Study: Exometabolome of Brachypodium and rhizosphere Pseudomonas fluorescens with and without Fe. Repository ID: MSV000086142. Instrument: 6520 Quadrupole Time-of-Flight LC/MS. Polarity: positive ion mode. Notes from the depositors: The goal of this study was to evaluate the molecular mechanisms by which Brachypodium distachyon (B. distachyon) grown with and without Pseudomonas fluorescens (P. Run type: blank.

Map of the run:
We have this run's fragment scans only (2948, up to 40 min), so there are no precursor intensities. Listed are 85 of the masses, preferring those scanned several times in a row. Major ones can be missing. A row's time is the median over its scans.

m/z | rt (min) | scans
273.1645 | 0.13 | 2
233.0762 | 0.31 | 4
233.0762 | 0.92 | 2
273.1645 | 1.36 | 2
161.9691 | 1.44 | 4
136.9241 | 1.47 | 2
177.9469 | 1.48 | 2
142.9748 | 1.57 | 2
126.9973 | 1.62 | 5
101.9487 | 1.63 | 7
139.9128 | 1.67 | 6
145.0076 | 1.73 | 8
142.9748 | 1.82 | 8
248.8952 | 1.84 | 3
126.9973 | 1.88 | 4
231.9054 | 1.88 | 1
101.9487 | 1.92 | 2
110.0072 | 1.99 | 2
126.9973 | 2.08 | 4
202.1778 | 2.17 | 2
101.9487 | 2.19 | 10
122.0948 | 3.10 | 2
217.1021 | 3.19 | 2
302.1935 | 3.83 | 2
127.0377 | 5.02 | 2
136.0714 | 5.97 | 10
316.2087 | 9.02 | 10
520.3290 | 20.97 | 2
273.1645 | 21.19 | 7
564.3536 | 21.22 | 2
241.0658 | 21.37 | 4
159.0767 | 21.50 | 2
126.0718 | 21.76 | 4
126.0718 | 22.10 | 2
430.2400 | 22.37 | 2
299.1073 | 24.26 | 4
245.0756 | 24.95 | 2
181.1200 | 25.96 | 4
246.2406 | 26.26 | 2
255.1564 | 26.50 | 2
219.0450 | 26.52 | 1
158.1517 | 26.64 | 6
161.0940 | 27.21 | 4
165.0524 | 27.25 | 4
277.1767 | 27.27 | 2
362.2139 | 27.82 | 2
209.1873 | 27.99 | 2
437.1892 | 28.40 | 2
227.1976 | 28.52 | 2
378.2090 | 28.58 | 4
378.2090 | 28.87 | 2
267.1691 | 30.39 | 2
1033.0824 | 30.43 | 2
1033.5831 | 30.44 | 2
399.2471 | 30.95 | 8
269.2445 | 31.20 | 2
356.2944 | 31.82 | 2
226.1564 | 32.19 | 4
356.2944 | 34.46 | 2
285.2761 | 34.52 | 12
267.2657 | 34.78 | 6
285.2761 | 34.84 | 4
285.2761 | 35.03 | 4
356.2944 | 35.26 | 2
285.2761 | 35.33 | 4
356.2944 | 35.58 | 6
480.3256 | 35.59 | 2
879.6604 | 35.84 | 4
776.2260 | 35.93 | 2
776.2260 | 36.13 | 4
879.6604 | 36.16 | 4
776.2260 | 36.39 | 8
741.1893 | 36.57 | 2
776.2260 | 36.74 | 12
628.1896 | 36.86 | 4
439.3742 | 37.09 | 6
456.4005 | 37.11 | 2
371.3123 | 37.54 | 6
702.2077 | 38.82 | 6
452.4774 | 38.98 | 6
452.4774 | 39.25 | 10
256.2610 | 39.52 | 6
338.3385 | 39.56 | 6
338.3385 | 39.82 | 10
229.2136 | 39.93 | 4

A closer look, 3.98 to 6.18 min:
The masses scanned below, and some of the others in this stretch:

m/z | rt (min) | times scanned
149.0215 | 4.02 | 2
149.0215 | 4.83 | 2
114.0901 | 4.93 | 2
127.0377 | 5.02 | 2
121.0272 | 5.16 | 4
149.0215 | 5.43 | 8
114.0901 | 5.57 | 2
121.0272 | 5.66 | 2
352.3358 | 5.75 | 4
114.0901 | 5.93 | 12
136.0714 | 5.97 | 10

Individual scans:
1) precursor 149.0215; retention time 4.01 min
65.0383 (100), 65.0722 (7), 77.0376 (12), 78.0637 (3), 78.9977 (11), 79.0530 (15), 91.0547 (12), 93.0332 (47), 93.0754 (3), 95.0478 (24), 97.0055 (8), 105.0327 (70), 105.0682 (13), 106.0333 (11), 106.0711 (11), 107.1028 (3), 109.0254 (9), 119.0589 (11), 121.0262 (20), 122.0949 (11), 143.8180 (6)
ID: Composition C8H5O3+; not identified further. Estimated probability 0.95.
Fragment ions:
- 65.0383: C5H5+ loss of C3O3
- 77.0376: C6H5+ loss of C2O3
- 93.0332: C6H5O+ loss of C2O2
- 105.0327: C7H5O+ loss of CO2

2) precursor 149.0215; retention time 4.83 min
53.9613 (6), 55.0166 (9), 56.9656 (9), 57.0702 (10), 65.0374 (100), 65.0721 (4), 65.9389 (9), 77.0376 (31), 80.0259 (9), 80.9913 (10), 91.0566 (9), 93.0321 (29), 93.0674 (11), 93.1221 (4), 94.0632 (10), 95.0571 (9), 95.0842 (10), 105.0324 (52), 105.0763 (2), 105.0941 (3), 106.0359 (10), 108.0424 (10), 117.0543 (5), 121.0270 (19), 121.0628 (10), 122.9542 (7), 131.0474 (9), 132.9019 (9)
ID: Best ion formula, uncertain: C8H5O3+. Estimated probability 0.85.
Fragment ions:
- 65.0374: C5H5+ loss of C3O3
- 77.0376: C6H5+ loss of C2O3
- 93.0321: C6H5O+ loss of C2O2
- 105.0324: C7H5O+ loss of CO2
- 121.0270: C7H5O2+ loss of CO

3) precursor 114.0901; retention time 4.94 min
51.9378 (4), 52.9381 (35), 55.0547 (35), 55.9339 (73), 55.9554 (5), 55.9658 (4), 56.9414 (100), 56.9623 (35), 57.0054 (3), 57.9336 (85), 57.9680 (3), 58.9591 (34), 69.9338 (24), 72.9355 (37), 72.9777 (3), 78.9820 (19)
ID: Composition C6H12NO+; not identified further. This scan alone may not settle the call. Some main peaks are unassigned, so the spectrum may be mixed.

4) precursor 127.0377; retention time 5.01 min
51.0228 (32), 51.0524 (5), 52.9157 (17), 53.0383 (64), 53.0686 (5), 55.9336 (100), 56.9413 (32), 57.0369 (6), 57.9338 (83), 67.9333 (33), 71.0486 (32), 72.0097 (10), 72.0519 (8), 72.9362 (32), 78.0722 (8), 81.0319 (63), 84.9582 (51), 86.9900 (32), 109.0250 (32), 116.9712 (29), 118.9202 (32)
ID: Best ion formula, uncertain: C6H7O3+. Some main peaks are unassigned, so the spectrum may be mixed.

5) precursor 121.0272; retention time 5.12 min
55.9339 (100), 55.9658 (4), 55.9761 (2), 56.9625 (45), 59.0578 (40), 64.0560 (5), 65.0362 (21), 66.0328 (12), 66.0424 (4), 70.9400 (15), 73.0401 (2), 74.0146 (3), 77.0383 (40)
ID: Composition C7H5O2+; not identified further. This scan alone may not settle the call. Some main peaks are unassigned, so the spectrum may be mixed.

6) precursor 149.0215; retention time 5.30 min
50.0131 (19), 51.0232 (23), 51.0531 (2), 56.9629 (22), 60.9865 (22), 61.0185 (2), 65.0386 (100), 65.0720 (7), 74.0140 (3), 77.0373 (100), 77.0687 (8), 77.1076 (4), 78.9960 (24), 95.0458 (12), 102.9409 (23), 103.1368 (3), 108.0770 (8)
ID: Best ion formula, uncertain: C8H5O3+. Estimated probability 0.79.
Fragment ions:
- 51.0232: C4H3+ loss of C4H2O3
- 65.0386: C5H5+ loss of C3O3
- 77.0373: C6H5+ loss of C2O3

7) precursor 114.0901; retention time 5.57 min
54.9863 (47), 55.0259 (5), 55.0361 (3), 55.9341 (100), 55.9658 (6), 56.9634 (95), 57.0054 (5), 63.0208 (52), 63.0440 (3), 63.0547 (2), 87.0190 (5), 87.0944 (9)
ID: Composition C6H12NO+; not identified further. This scan alone may not settle the call. Some main peaks are unassigned, so the spectrum may be mixed.

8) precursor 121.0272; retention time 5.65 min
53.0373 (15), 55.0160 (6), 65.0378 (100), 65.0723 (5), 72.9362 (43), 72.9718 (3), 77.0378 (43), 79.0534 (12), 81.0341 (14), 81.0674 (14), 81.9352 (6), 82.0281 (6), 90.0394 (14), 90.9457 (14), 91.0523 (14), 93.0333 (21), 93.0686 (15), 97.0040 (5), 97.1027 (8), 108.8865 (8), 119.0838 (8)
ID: Likely formula C7H4O2 ([M+H]+, ion C7H5O2+). Estimated probability 0.70.
Ranked candidates for C7H4O2 [M+H]+:
- 8-oxabicyclo[3.2.1]octa-1(7),3,5-trien-2-one, O=c1ccc2ccc1o2 17%
- none of these 83%
Fragment ions:
- 65.0378: C5H5+ loss of C2O2
- 77.0378: C6H5+ loss of CO2
- 93.0333: C6H5O+ loss of CO

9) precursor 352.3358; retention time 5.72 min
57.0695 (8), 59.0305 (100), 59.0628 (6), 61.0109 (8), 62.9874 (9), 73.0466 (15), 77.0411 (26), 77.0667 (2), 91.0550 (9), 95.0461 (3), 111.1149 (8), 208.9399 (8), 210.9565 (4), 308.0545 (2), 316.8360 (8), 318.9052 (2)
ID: Fragments with one fitting formula: 111.1149 C8H15+, 57.0695 C4H9+.

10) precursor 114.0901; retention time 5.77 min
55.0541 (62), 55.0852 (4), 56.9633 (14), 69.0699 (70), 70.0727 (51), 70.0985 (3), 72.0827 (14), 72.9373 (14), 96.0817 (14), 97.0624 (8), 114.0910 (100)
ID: Composition C6H12NO+; not identified further. Estimated probability 0.96.
Fragment ions:
- 55.0541: C4H7+ loss of C2H5NO
- 69.0699: C5H9+ loss of CH3NO
- 114.0910: precursor

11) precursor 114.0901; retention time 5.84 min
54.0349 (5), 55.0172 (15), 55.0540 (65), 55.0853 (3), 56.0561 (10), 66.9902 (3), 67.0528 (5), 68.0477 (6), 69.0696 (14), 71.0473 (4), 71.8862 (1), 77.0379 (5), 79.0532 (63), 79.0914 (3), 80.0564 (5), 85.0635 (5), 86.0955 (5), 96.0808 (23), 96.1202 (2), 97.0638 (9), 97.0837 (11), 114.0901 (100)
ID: Composition C6H12NO+; not identified further. Estimated probability 1.00.
Fragment ions:
- 55.0172: C3H3O+ loss of C3H9N
- 55.0540: C4H7+ loss of C2H5NO
- 67.0528: C5H7+ loss of CH5NO
- 69.0696: C5H9+ loss of CH3NO
- 79.0532: C6H7+ loss of H2O + NH3
- 85.0635: C5H9O+ loss of CH3N
- 86.0955: C5H12N+ loss of CO
- 96.0808: C6H10N+ loss of H2O
- 97.0638: C6H9O+ loss of NH3
- 114.0901: precursor

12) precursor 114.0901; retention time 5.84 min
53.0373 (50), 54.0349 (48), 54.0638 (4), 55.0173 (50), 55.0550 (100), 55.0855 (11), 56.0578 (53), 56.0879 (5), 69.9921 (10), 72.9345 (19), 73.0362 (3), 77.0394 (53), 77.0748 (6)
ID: Composition C6H12NO+; not identified further. This scan alone may not settle the call.

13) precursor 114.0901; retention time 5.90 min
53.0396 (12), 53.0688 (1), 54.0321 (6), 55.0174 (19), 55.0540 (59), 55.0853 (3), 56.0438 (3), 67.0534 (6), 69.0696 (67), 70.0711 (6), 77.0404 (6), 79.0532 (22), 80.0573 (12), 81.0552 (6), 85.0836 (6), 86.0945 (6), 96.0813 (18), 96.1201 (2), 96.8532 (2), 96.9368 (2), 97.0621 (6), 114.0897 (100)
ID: Composition C6H12NO+; not identified further. This scan alone may not settle the call. Estimated probability 0.98.
Fragment ions:
- 55.0174: C3H3O+ loss of C3H9N
- 55.0540: C4H7+ loss of C2H5NO
- 67.0534: C5H7+ loss of CH5NO
- 69.0696: C5H9+ loss of CH3NO
- 79.0532: C6H7+ loss of H2O + NH3
- 114.0897: precursor

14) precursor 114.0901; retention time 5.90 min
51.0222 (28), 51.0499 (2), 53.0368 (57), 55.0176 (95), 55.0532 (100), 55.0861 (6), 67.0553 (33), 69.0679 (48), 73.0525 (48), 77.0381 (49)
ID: Likely formula C6H11NO ([M+H]+, ion C6H12NO+). This scan alone may not settle the call. Estimated probability 0.91.
Ranked candidates:
- Norleucine, CCCCC(N)C(=O)O as [M+H-H2O]+ 10%
- Caprolactam, OC1=NCCCCC1 as [M+H]+ 3%
- none of these 87%
Fragment ions:
- 51.0222: C4H3+
- 55.0176: C3H3O+ loss of C3H9N
- 55.0532: C4H7+ loss of C2H5NO

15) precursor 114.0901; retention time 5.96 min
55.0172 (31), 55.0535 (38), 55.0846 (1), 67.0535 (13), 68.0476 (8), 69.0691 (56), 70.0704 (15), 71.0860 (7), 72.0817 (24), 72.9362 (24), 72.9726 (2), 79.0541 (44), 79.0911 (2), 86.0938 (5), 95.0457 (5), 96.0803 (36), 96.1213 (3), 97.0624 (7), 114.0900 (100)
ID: Composition C6H12NO+; not identified further. Estimated probability 1.00.
Fragment ions:
- 55.0172: C3H3O+ loss of C3H9N
- 55.0535: C4H7+ loss of C2H5NO
- 67.0535: C5H7+ loss of CH5NO
- 69.0691: C5H9+ loss of CH3NO
- 79.0541: C6H7+ loss of H2O + NH3
- 96.0803: C6H10N+ loss of H2O
- 114.0900: precursor

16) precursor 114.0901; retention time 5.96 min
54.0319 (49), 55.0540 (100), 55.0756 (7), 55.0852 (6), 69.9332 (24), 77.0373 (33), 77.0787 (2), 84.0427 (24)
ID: Likely formula C6H11NO ([M+H]+, ion C6H12NO+). Estimated probability 0.81.
Fragment ions:
- 55.0540: C4H7+ loss of C2H5NO
- 84.0427: C4H6NO+ loss of C2H6

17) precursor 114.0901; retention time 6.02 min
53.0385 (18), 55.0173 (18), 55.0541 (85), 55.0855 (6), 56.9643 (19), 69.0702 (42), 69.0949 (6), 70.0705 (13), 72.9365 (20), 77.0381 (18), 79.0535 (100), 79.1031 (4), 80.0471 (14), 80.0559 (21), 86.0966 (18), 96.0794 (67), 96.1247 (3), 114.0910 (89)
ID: Composition C6H12NO+; not identified further. Estimated probability 1.00.
Fragment ions:
- 53.0385: C4H5+ loss of C2H7NO
- 55.0173: C3H3O+ loss of C3H9N
- 55.0541: C4H7+ loss of C2H5NO
- 69.0702: C5H9+ loss of CH3NO
- 79.0535: C6H7+ loss of H2O + NH3
- 86.0966: C5H12N+ loss of CO
- 96.0794: C6H10N+ loss of H2O
- 114.0910: precursor

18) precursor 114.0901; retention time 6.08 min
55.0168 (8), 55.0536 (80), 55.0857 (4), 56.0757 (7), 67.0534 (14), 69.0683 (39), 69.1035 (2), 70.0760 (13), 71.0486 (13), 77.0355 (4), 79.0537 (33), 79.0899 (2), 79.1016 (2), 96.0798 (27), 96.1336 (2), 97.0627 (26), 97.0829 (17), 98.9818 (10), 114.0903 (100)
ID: Composition C6H12NO+; not identified further. Estimated probability 1.00.
Fragment ions:
- 55.0168: C3H3O+ loss of C3H9N
- 55.0536: C4H7+ loss of C2H5NO
- 67.0534: C5H7+ loss of CH5NO
- 69.0683: C5H9+ loss of CH3NO
- 71.0486: C4H7O+ loss of C2H5N
- 79.0537: C6H7+ loss of H2O + NH3
- 96.0798: C6H10N+ loss of H2O
- 114.0903: precursor

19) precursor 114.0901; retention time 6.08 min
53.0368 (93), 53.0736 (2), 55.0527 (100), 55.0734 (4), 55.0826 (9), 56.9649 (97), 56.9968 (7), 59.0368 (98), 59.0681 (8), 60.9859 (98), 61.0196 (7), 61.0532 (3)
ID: Composition C6H12NO+; not identified further. This scan alone may not settle the call. Some main peaks are unassigned, so the spectrum may be mixed.

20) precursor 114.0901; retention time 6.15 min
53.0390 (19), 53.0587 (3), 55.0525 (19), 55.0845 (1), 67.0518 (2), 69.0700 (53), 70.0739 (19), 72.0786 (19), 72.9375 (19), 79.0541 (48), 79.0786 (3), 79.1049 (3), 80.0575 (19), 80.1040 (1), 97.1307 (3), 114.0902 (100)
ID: Composition C6H12NO+; not identified further. Estimated probability 0.98.
Fragment ions:
- 53.0390: C4H5+ loss of C2H7NO
- 69.0700: C5H9+ loss of CH3NO
- 79.0541: C6H7+ loss of H2O + NH3
- 114.0902: precursor

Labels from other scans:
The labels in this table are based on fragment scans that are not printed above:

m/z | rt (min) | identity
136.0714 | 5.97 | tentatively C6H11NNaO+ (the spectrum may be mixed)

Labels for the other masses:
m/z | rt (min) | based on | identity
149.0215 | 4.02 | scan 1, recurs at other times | C8H5O3+ (perhaps background, or a peak's tail)
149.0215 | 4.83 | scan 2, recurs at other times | tentatively C8H5O3+ (perhaps background, or a peak's tail)
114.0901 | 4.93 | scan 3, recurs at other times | probably C6H12NO+ (the spectrum may be mixed) (perhaps background, or a peak's tail)
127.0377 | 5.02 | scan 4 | tentatively C6H7O3+ (the spectrum may be mixed)
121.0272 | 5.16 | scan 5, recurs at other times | probably C7H5O2+ (the spectrum may be mixed) (perhaps background, or a peak's tail)
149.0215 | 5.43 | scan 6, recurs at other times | tentatively C8H5O3+ (perhaps background, or a peak's tail)
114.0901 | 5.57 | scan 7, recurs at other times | probably C6H12NO+ (the spectrum may be mixed) (perhaps background, or a peak's tail)
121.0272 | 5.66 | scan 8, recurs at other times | probably C7H4O2 [M+H]+ (perhaps background, or a peak's tail)
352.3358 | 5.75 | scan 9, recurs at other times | unknown (perhaps background, or a peak's tail)
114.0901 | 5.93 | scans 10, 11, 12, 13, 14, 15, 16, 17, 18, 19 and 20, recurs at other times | probably C6H11NO [M+H]+ (perhaps background, or a peak's tail)